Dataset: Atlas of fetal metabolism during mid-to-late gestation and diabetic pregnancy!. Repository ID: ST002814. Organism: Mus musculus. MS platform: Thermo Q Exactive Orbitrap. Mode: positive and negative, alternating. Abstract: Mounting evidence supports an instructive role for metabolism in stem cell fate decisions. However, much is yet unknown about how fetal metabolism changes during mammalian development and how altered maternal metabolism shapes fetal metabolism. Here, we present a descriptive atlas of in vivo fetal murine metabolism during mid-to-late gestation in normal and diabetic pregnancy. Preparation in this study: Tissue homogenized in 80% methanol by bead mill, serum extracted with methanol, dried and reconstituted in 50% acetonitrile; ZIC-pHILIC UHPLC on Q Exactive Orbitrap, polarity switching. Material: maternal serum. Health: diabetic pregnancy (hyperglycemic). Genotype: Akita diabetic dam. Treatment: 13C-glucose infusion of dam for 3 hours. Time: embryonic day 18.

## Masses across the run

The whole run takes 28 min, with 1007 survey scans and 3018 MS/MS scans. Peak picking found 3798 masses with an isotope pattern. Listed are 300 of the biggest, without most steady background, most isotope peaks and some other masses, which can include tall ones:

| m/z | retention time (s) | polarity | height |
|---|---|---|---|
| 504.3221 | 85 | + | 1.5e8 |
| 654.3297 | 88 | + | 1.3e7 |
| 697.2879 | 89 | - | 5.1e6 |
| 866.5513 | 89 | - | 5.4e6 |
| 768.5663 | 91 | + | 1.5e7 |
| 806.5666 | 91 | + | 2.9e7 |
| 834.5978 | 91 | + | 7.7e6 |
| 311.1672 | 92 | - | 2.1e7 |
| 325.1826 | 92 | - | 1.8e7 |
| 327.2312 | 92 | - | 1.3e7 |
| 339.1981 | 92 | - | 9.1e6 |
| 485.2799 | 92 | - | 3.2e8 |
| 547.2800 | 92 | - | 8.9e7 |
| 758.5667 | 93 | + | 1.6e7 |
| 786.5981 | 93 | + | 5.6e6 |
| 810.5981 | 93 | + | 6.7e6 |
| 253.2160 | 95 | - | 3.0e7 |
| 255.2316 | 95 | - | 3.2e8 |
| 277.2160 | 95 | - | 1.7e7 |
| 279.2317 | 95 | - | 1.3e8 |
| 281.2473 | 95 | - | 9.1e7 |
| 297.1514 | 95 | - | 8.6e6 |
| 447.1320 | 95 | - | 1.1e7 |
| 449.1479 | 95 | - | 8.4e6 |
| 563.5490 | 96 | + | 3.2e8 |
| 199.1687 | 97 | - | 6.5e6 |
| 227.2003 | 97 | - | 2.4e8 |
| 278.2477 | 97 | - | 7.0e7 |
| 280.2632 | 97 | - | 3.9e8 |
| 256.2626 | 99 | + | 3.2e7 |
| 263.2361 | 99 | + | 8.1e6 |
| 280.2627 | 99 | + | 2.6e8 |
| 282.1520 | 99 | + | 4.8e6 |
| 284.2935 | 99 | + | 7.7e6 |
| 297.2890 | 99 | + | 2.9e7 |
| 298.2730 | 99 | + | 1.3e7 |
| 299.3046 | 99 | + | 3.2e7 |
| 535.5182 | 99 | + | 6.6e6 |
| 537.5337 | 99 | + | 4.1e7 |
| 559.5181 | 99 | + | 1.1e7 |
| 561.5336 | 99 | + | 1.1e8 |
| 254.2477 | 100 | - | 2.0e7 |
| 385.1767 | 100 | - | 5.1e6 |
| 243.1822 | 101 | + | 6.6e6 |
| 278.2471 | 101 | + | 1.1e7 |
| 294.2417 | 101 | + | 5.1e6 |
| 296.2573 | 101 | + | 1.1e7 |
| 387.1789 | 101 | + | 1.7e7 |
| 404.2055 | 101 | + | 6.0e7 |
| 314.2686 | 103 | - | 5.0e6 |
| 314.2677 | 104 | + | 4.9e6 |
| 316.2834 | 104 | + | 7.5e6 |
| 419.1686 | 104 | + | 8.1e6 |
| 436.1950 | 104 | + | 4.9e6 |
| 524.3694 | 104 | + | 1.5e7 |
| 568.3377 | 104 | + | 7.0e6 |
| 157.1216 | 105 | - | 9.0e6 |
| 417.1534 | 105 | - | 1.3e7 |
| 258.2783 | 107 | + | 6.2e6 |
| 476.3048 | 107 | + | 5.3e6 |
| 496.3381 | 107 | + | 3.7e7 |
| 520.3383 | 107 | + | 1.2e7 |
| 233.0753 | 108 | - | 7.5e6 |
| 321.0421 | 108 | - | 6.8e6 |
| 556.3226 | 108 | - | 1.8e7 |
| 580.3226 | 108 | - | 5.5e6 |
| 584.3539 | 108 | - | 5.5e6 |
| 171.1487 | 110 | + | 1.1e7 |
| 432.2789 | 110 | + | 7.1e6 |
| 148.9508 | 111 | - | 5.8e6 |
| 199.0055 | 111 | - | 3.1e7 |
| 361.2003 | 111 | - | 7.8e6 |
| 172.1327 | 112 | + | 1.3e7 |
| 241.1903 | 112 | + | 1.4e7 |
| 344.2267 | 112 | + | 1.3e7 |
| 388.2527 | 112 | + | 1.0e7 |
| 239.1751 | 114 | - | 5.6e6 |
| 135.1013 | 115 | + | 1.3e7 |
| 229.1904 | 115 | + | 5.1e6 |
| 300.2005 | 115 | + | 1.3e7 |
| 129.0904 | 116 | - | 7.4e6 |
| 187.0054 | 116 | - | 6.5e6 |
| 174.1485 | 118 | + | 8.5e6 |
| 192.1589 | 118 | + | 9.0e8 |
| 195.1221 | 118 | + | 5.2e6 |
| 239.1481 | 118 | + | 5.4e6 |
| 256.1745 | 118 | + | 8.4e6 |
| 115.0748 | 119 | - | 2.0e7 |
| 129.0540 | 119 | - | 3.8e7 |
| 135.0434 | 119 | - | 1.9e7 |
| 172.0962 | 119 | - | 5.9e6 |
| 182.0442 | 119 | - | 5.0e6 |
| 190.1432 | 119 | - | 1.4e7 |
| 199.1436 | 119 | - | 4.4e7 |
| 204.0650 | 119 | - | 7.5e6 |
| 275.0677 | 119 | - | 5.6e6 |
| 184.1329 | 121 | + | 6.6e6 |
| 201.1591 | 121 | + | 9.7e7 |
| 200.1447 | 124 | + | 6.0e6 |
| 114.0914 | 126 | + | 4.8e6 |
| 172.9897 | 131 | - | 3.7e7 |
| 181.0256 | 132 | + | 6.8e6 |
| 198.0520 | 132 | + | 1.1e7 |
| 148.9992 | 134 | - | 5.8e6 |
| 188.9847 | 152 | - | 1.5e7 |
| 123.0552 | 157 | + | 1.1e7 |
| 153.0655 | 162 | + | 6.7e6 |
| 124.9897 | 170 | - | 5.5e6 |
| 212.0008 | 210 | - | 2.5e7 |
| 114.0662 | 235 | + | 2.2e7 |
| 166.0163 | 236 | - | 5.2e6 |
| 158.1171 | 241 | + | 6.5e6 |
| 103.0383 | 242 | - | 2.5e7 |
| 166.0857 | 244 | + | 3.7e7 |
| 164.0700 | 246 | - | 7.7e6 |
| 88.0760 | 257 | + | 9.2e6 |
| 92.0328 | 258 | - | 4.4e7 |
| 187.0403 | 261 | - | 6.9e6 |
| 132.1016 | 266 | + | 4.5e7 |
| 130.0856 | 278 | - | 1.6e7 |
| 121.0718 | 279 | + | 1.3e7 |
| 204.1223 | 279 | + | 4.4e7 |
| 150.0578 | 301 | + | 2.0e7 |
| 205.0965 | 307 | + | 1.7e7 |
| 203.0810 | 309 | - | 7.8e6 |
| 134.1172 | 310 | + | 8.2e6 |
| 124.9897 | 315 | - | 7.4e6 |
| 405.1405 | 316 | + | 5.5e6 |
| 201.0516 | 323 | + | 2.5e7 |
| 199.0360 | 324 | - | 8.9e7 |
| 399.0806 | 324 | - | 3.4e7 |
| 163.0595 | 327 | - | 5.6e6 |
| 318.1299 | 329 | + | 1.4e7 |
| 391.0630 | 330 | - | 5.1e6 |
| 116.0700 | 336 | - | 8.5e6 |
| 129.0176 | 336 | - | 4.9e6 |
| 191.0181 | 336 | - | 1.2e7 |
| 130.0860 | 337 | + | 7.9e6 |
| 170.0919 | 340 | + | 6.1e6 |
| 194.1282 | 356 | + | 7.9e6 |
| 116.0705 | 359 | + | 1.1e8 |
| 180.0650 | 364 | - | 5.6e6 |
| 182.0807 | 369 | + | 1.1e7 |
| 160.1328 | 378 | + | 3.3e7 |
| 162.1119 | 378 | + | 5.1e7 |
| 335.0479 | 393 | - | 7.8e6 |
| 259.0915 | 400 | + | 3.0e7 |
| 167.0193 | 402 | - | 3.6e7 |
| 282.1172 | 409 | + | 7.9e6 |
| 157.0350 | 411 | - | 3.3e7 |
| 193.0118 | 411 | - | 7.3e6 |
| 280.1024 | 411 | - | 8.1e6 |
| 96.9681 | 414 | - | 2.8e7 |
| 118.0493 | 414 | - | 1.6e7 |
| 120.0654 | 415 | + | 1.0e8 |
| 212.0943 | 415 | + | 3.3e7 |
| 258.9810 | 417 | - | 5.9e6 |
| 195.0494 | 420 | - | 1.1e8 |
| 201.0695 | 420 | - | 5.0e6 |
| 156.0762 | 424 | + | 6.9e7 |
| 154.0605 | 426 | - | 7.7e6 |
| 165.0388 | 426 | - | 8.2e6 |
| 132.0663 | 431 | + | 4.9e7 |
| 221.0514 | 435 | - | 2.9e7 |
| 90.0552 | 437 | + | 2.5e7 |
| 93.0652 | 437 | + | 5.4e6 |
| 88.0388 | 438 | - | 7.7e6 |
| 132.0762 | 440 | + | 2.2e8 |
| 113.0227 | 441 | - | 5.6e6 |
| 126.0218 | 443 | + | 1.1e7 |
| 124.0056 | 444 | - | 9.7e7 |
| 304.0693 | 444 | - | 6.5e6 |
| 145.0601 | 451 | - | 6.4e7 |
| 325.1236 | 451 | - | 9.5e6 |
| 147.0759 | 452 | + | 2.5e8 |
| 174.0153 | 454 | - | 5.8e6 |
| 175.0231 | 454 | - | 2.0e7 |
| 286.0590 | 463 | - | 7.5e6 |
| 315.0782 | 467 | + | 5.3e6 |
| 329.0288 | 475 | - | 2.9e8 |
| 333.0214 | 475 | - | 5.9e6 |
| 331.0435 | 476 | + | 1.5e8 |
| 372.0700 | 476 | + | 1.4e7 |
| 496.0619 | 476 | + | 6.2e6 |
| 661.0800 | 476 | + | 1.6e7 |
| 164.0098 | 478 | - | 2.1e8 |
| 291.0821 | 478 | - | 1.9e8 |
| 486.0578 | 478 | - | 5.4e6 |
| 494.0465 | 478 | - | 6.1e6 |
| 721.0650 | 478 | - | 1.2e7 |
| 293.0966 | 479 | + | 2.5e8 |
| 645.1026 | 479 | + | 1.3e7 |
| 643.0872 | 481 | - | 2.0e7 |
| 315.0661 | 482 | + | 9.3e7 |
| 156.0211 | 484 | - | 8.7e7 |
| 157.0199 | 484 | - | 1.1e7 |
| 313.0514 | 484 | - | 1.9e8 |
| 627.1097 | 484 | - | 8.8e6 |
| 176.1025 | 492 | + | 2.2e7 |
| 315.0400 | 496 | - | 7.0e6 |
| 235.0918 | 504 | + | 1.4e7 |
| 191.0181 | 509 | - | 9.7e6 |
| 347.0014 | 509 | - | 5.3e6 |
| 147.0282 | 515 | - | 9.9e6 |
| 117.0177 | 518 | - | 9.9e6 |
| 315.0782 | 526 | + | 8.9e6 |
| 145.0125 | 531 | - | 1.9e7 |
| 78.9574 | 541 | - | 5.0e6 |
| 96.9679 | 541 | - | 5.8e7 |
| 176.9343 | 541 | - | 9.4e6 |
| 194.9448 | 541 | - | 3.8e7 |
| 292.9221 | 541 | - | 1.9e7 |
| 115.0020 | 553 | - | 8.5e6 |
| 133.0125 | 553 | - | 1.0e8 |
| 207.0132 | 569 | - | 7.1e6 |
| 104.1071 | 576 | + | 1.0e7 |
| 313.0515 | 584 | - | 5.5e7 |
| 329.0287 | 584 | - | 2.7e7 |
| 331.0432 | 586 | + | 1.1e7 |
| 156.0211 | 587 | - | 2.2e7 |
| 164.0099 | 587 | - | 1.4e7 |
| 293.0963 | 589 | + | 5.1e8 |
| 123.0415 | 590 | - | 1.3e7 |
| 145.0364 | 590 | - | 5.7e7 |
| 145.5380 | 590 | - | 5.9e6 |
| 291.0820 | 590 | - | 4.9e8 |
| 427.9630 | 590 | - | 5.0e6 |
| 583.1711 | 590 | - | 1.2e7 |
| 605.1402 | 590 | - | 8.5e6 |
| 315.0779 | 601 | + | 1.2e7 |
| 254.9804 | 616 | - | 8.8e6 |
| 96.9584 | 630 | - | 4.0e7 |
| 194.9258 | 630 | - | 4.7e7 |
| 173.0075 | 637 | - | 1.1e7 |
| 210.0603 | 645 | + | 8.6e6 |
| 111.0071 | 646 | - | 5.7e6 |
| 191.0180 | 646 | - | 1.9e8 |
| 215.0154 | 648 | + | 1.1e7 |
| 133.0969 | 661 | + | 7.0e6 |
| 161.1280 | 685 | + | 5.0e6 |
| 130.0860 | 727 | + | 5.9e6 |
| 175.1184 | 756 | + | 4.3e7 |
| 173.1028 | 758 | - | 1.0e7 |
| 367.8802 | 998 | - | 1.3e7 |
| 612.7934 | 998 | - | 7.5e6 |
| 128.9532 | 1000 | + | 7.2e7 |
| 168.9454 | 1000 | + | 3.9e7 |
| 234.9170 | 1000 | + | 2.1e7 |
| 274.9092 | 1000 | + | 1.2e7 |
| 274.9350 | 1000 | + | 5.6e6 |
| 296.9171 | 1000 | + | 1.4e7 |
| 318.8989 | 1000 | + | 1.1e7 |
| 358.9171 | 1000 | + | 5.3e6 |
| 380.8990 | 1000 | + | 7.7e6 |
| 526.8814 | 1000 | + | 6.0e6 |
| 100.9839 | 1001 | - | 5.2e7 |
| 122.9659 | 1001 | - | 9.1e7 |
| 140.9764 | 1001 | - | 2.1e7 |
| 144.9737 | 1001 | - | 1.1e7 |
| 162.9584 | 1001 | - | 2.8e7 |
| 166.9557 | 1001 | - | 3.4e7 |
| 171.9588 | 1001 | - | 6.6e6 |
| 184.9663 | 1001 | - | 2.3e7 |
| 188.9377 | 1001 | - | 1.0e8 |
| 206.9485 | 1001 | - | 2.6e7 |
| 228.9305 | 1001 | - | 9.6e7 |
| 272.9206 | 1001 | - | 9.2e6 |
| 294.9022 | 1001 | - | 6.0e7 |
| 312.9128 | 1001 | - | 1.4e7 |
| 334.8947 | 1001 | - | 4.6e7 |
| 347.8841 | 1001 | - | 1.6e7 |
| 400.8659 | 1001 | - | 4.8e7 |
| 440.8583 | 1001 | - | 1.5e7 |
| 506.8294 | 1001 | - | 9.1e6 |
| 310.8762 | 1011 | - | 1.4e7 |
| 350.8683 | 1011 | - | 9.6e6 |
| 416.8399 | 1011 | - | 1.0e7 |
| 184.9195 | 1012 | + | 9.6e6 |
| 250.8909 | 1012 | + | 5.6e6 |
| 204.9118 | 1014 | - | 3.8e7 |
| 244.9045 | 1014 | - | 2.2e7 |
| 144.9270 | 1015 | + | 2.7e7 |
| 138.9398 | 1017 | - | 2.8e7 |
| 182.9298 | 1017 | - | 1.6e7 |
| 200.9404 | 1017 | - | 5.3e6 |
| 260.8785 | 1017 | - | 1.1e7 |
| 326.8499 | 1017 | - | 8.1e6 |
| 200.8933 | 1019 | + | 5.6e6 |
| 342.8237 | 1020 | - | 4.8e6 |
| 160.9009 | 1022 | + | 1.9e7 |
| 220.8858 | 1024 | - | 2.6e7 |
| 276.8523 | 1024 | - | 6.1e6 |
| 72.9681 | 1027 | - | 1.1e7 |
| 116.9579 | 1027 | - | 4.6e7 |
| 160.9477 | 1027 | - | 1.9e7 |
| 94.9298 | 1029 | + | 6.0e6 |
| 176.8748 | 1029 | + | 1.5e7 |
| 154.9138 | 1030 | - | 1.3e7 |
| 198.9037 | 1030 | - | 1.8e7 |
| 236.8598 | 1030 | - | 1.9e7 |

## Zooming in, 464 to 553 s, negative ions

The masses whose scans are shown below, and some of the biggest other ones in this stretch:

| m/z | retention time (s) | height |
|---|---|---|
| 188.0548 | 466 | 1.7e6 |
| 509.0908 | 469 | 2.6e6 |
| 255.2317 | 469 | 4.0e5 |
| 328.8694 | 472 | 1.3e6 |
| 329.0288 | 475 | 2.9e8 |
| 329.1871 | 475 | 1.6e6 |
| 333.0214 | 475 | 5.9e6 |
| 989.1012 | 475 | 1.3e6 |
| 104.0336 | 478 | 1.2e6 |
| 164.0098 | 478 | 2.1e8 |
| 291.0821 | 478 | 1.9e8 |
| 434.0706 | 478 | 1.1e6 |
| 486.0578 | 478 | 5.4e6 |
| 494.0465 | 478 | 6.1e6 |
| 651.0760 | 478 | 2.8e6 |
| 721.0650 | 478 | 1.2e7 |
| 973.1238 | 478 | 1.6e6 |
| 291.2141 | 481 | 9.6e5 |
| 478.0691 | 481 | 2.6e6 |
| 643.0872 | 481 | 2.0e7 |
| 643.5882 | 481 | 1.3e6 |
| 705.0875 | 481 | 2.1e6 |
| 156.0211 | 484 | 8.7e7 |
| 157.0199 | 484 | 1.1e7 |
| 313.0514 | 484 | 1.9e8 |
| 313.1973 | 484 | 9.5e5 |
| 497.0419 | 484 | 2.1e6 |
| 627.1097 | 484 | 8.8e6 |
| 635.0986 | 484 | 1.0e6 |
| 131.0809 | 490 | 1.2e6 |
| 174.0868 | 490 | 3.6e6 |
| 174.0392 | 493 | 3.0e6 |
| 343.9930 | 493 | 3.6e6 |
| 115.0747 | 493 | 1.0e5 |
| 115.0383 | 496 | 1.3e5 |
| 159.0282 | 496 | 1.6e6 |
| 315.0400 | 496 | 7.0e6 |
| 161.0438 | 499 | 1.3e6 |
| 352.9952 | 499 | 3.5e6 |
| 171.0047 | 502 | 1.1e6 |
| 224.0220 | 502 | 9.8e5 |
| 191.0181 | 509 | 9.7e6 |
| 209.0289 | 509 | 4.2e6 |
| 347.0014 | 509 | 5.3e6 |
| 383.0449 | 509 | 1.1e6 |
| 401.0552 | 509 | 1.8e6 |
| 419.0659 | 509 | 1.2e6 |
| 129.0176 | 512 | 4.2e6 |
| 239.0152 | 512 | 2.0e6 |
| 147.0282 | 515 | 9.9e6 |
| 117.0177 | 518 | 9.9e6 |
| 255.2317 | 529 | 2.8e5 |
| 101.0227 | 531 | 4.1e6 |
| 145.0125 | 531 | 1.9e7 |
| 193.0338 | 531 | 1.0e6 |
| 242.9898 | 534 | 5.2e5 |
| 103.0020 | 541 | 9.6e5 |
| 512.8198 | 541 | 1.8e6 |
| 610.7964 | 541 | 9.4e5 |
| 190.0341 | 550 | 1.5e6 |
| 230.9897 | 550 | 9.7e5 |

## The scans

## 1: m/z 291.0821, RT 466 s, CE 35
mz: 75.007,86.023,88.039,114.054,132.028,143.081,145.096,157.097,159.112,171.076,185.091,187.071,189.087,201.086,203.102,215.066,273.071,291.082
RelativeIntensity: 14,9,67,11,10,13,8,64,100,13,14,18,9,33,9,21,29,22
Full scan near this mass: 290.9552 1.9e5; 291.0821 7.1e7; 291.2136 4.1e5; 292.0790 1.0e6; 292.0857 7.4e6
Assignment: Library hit: EDTA; C10H16N2O8; [M-H]-; O=C(O)CN(CCN(CC(=O)O)CC(=O)O)CC(=O)O.
Peak assignments:
  75.007: C2H3O3-
  88.039: C3H6NO2-
  114.054: C5H8NO2-
  171.076: C7H11N2O3-
  185.091: C8H13N2O3-
  187.071: C7H11N2O4-
  189.087: C7H13N2O4-
  201.086: C8H13N2O4-
  203.102: C8H15N2O4-
  215.066: C8H11N2O5-
  273.071: C10H13N2O7-
  291.082: precursor

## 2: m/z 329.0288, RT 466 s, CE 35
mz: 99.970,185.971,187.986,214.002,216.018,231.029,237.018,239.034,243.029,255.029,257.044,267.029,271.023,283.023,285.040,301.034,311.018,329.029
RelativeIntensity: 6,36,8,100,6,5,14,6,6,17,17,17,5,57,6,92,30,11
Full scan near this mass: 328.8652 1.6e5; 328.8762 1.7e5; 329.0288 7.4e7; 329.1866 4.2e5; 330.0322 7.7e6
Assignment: Ion formula probably C16H9O8-. This spectrum alone may not be enough to confirm it. (p = 0.69).
Peak assignments:
  231.029: C12H7O5-
  243.029: C13H7O5-
  257.044: C14H9O5-
  285.040: C15H9O6-
  301.034: C15H9O7-
  329.029: precursor

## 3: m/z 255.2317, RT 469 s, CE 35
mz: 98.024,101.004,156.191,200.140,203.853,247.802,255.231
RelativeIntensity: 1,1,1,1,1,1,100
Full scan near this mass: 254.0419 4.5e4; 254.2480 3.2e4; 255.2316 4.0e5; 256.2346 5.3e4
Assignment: Ion formula probably C16H31O2-.

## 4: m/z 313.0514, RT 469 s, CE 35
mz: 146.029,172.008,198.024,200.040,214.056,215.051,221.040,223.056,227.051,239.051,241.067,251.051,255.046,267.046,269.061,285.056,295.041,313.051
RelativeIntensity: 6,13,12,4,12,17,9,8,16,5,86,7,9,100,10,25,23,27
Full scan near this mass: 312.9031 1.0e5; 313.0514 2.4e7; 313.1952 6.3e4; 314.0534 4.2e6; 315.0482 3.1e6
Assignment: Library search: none. Formula candidates: C8H13N2O11- 0.63; C9H17N2O6S2- 0.24; C12H13N2O6S- 0.10. Under C8H13N2O11-: assigned product ions: 295.041 C8H11N2O10-, 285.056 C7H13N2O10-, 269.061 C7H13N2O9-, 267.046 C7H11N2O9-, 255.046 C6H11N2O9-, 251.051 C7H11N2O8-, 241.067 C6H13N2O8-, 239.051 C6H11N2O8-, 227.051 C5H11N2O8-, 223.056 C6H11N2O7-, 221.040 C6H9N2O7-, 215.051 C4H11N2O8-, 214.056 C5H12NO8-, 200.040 C4H10NO8-, 198.024 C4H8NO8-, 172.008 C2H6NO8-. Losses from the precursor: H2O to 295.041, CO to 285.056, CH2O2 to 267.046, C3H2O3 to 227.051.

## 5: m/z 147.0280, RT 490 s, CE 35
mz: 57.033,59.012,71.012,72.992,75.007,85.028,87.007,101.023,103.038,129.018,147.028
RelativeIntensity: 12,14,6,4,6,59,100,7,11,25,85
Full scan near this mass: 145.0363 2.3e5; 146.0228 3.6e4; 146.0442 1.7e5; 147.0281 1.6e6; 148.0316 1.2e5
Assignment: Composition C5H7O5-; not identified further. (p = 1.00).
Peak assignments:
  57.033: C3H5O-
  59.012: C2H3O2-
  71.012: C3H3O2-
  72.992: C2HO3-
  75.007: C2H3O3-
  85.028: C4H5O2-
  87.007: C3H3O3-
  101.023: C4H5O3-
  147.028: precursor

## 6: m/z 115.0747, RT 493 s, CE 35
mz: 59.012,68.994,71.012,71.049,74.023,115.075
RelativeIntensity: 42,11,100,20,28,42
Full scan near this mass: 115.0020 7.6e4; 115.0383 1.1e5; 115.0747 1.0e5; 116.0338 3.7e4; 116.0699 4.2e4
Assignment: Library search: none. Formula candidates: C6H11O2- 0.53. The first would be C6H12O2 as [M-H]-. Under C6H11O2-: fragment formulas: 71.049 C4H7O-, 71.012 C3H3O2-, 59.012 C2H3O2-. Losses from the precursor: C4H8 to 59.012. The spectrum may be mixed.

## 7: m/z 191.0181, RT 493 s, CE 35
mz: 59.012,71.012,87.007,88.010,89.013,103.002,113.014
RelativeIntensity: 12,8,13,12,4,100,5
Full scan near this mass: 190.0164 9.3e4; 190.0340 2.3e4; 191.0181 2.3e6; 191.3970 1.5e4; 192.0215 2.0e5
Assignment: C6H7O7-; most likely C6H8O7 as [M-H]-. No structure assigned. Some main peaks are unassigned, so the spectrum may be mixed.

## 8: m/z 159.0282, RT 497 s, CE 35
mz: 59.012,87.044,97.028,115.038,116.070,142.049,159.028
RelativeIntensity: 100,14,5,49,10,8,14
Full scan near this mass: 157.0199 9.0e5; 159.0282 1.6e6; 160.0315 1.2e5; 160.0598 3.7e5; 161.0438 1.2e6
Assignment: 2-oxoadipate, C6H8O5, [M-H]-, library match (level 2). SMILES O=C(O)CCCC(=O)C(=O)O.
Peak assignments:
  59.012: C2H3O2- acetate or sugar cross-ring ion
  87.044: C4H7O2-
  97.028: C5H5O2-
  159.028: precursor

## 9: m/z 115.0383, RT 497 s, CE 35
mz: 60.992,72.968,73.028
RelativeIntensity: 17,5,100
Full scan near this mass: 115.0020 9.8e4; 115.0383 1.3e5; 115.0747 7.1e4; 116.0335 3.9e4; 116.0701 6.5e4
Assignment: Composition C5H7O3-; not identified further. Possibly formed in the source. (p = 0.96).
Peak assignments:
  60.992: CHO3-
  73.028: C3H5O2-

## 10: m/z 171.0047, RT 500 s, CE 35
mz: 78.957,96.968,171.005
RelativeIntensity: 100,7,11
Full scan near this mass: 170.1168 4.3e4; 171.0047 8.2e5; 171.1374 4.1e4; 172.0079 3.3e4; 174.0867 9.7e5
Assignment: C3H8O6P-; most likely C3H9O6P as [M-H]-. No structure assigned. (p = 0.96).
Possible structures for C3H9O6P [M-H]- (probability):
  42% Glycerol 3-phosphate, O=P(O)(O)OCC(O)CO
  23% Glycerol 2-phosphate, O=P(O)(O)OC(CO)CO
  35% none of these
Peak assignments:
  78.957: O3P-
  171.005: precursor

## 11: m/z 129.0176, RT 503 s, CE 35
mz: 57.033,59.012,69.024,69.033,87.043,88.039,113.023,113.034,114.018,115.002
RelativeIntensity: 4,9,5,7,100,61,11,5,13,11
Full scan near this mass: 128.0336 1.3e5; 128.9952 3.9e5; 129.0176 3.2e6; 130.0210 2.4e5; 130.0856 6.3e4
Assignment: Ion formula probably C5H5O4-. Some main peaks are unassigned, so the spectrum may be mixed.

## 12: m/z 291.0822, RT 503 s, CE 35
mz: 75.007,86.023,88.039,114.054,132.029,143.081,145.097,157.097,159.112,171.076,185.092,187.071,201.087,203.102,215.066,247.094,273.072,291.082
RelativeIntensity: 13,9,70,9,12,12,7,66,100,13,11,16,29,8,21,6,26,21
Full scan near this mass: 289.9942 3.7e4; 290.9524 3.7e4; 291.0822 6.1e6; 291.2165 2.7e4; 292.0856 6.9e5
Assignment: [M-H]-, C10H16N2O8, O=C(O)CN(CCN(CC(=O)O)CC(=O)O)CC(=O)O, EDTA [level 2].
Peak assignments:
  75.007: C2H3O3-
  88.039: C3H6NO2-
  114.054: C5H8NO2-
  143.081: C6H11N2O2-
  145.097: C6H13N2O2-
  157.097: C7H13N2O2-
  159.112: C7H15N2O2-
  171.076: C7H11N2O3-
  185.092: C8H13N2O3-
  187.071: C7H11N2O4-
  201.087: C8H13N2O4-
  203.102: C8H15N2O4-
  215.066: C8H11N2O5-
  247.094: C9H15N2O6-
  273.072: C10H13N2O7-
  291.082: precursor

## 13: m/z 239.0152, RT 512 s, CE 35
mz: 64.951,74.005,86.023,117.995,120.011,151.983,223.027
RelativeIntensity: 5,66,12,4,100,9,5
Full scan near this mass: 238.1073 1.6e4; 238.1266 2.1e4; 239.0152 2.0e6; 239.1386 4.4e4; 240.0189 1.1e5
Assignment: C6H12N2O4S2, seen as [M-H]-. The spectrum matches Cystine, NC(CSSCC(N)C(=O)O)C(=O)O (MSI level 2).
Peak assignments:
  64.951: HS2-
  74.005: C2H4NS-
  86.023: C3H4NO2-
  117.995: C3H4NO2S-
  151.983: C3H6NO2S2-

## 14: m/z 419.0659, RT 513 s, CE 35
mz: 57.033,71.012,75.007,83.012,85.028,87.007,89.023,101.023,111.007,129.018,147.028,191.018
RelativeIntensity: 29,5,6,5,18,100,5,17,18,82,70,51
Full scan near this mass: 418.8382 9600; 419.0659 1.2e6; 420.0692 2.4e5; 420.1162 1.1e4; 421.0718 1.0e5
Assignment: Composition C12H19O16-; not identified further. (p = 0.95).
Peak assignments:
  57.033: C3H5O-
  71.012: C3H3O2-
  85.028: C4H5O2-
  87.007: C3H3O3-
  89.023: C3H5O3-
  111.007: C5H3O3-
  147.028: C5H7O5-
  191.018: C6H7O7-

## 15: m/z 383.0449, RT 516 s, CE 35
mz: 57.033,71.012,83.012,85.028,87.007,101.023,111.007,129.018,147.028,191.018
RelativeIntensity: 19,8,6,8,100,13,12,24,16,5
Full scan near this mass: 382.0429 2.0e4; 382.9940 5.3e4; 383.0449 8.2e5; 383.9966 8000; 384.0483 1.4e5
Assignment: This mass peaks at the same time as that of scan 7, and the two masses fit one molecule, C6H8O7, as [M-H]- there and [2M-H]- here. So this ion is probably C12H15O14-.
Peak assignments:
  57.033: C3H5O-
  71.012: C3H3O2-
  85.028: C4H5O2-
  87.007: C3H3O3-
  101.023: C4H5O3-
  111.007: C5H3O3-
  147.028: C5H7O5-
  191.018: C6H7O7-

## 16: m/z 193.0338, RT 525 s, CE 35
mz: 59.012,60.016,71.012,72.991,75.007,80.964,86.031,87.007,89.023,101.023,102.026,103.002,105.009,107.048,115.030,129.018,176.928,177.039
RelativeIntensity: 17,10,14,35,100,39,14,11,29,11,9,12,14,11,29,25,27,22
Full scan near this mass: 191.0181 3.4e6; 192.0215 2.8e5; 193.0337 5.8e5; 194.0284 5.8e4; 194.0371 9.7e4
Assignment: Composition C6H9O7-; not identified further.

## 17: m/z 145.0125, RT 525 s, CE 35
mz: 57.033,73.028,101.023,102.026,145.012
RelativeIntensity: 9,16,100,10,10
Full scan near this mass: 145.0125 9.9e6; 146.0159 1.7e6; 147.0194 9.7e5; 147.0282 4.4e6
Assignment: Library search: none. Formula: undetermined. Losses from the precursor: CO2 to 101.023. By mass alone: 73.028 C3H5O2-, 57.033 C3H5O-.

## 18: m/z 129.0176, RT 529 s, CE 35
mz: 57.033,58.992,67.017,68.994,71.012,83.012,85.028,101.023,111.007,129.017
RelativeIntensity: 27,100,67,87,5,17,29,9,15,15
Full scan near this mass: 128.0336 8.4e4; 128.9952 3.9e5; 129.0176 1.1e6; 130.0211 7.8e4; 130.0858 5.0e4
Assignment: Ion formula probably C5H5O4-. This scan alone may not settle the call.

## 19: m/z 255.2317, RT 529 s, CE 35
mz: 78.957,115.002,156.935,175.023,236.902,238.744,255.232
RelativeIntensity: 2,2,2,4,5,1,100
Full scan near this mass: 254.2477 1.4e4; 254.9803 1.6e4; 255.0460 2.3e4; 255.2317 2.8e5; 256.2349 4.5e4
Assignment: Composition C16H31O2-; not identified further.

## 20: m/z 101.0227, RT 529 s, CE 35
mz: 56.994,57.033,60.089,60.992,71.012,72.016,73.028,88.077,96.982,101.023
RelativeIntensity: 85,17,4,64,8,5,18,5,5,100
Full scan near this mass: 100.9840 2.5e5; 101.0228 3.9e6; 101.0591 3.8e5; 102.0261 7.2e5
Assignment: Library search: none. Formula: undetermined. Losses from the precursor: CO to 73.028, CO2 to 57.033. By mass alone: 73.028 C3H5O2-, 71.012 C3H3O2-, 57.033 C3H5O-.

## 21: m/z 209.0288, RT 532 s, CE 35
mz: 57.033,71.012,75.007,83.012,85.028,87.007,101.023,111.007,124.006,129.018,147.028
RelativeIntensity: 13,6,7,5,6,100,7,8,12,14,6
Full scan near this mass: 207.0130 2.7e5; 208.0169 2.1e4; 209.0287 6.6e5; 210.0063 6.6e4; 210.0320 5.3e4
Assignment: Tentatively Mucic acid, O=C(O)C(O)C(O)C(O)C(O)C(=O)O (C6H10O8, [M-H]-). (p = 0.60).
Possible structures for C6H10O8 [M-H]- (probability):
  60% Mucic acid, O=C(O)C(O)C(O)C(O)C(O)C(=O)O
  5% 2-hydroxy-2-(1,2,3-trihydroxypropyl)propanedioic acid, O=C(O)C(O)(C(=O)O)C(O)C(O)CO
  35% none of these
Peak assignments:
  57.033: C3H5O-
  71.012: C3H3O2-
  75.007: C2H3O3-
  87.007: C3H3O3-
  111.007: C5H3O3-
  147.028: C5H7O5-

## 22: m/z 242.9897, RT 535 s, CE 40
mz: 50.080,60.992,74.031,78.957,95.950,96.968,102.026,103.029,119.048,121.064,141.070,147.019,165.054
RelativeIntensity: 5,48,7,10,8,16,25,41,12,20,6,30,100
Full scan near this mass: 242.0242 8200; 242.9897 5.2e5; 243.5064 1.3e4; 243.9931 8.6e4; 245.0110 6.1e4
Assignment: Composition C6H8ClO8-; not identified further. This ion alone may not settle the call. Some main peaks are unassigned, so the spectrum may be mixed.

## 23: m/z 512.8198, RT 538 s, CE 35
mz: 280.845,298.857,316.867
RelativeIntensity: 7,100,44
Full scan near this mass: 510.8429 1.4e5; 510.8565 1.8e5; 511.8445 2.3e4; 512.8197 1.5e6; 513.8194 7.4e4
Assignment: Reads as inorganic or metal-containing ion. (p = 0.80)

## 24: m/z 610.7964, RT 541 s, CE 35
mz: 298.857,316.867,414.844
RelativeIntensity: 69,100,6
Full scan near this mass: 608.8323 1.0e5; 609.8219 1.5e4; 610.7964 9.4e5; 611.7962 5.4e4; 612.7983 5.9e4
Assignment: Reads as inorganic or metal-containing ion. (p = 0.80)

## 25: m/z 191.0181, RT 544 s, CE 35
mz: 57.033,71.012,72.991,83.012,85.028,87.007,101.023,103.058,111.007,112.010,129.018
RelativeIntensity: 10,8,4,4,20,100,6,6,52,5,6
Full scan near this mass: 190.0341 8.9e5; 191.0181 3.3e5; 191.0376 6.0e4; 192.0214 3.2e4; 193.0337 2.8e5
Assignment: This mass peaks at the same time as that of scan 21, and the two masses fit one molecule, C6H10O8, as [M-H]- there and [M-H-H2O]- here. The ion is then C6H7O7-.
Peak assignments:
  57.033: C3H5O-
  87.007: C3H3O3-
  101.023: C4H5O3-
  111.007: C5H3O3-

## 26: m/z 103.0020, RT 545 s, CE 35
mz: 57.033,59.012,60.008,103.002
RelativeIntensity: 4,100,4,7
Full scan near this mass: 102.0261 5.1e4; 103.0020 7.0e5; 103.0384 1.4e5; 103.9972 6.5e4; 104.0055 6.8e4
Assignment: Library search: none. Formula: undetermined. Losses from the precursor: CO2 to 59.012. By mass alone: 59.012 C2H3O2-.

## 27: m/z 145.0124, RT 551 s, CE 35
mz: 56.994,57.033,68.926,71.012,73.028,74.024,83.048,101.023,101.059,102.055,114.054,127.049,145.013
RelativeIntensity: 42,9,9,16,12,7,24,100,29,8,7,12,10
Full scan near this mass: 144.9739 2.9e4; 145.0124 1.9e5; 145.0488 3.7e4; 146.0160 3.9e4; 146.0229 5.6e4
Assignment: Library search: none. Formula: undetermined. Losses from the precursor: CO2 to 101.023, C2H2O3 to 71.012. By mass alone: 71.012 C3H3O2-, 57.033 C3H5O-.

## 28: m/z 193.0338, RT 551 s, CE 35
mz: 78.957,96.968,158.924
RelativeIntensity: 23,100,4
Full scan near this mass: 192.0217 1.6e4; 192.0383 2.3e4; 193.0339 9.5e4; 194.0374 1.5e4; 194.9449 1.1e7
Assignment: Reads as inorganic or metal-containing ion. (p = 0.80)

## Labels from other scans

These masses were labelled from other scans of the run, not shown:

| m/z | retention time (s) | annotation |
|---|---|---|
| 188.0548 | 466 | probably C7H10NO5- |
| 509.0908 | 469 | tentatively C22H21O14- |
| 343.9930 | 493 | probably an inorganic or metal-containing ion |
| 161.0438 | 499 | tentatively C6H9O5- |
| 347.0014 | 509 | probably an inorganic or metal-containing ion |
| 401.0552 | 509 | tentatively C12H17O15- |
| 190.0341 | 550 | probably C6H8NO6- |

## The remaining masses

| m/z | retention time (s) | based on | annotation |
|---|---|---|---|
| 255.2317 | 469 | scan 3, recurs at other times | tentatively C16H31O2- (perhaps background, or a peak's tail) |
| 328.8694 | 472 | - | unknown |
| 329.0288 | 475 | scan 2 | tentatively C16H9O8- |
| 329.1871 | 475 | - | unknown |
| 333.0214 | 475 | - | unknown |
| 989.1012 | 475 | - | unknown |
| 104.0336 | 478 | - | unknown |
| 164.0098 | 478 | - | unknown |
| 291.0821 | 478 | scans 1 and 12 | putatively EDTA, C10H16N2O8 [M-H]-, usually a lab contaminant |
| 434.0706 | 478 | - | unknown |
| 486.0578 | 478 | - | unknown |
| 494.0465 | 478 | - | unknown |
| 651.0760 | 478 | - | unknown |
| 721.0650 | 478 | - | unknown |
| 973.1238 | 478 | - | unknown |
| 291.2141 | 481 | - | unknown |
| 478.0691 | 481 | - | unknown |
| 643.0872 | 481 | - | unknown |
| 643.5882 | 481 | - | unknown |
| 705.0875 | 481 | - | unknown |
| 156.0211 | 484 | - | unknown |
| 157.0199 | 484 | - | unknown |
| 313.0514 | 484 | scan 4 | unknown |
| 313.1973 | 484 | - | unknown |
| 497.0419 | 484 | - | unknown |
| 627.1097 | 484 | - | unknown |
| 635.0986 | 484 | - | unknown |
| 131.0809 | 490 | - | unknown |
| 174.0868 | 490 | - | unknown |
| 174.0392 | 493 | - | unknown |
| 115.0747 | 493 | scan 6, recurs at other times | unknown (perhaps background, or a peak's tail) |
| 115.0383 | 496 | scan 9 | probably C5H7O3- |
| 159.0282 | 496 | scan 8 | putatively 2-oxoadipate, C6H8O5 [M-H]- |
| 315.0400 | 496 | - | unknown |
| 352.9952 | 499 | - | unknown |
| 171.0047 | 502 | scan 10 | probably C3H9O6P [M-H]- |
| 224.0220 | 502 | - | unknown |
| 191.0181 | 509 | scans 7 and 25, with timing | probably [M-H-H2O]- of the molecule that gives 209.0289 (tentatively Mucic acid) |
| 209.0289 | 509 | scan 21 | tentatively Mucic acid, C6H10O8 [M-H]- |
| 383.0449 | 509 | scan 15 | C12H15O14- |
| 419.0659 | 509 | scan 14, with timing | probably [2M-H]- of the molecule that gives 209.0289 (tentatively Mucic acid) |
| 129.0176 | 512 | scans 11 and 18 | tentatively C5H5O4- (the spectrum may be mixed) |
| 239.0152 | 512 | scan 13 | putatively Cystine, C6H12N2O4S2 [M-H]- |
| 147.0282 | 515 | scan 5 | C5H7O5- |
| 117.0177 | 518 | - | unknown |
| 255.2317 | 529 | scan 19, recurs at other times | probably C16H31O2- (perhaps background, or a peak's tail) |
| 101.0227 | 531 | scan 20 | unknown |
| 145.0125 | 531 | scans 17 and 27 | unknown |
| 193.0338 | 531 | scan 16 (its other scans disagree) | probably C6H9O7- |
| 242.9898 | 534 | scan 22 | probably C6H8ClO8- (the spectrum may be mixed) |
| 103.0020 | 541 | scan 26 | unknown |
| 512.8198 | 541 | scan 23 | probably an inorganic or metal-containing ion |
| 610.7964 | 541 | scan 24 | probably an inorganic or metal-containing ion |
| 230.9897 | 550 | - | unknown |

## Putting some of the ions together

- At 509 s, 3 masses probably come from one molecule, tentatively Mucic acid (C6H10O8): 209.0289 [M-H]-, 191.0181 [M-H-H2O]- and 419.0659 [2M-H]-.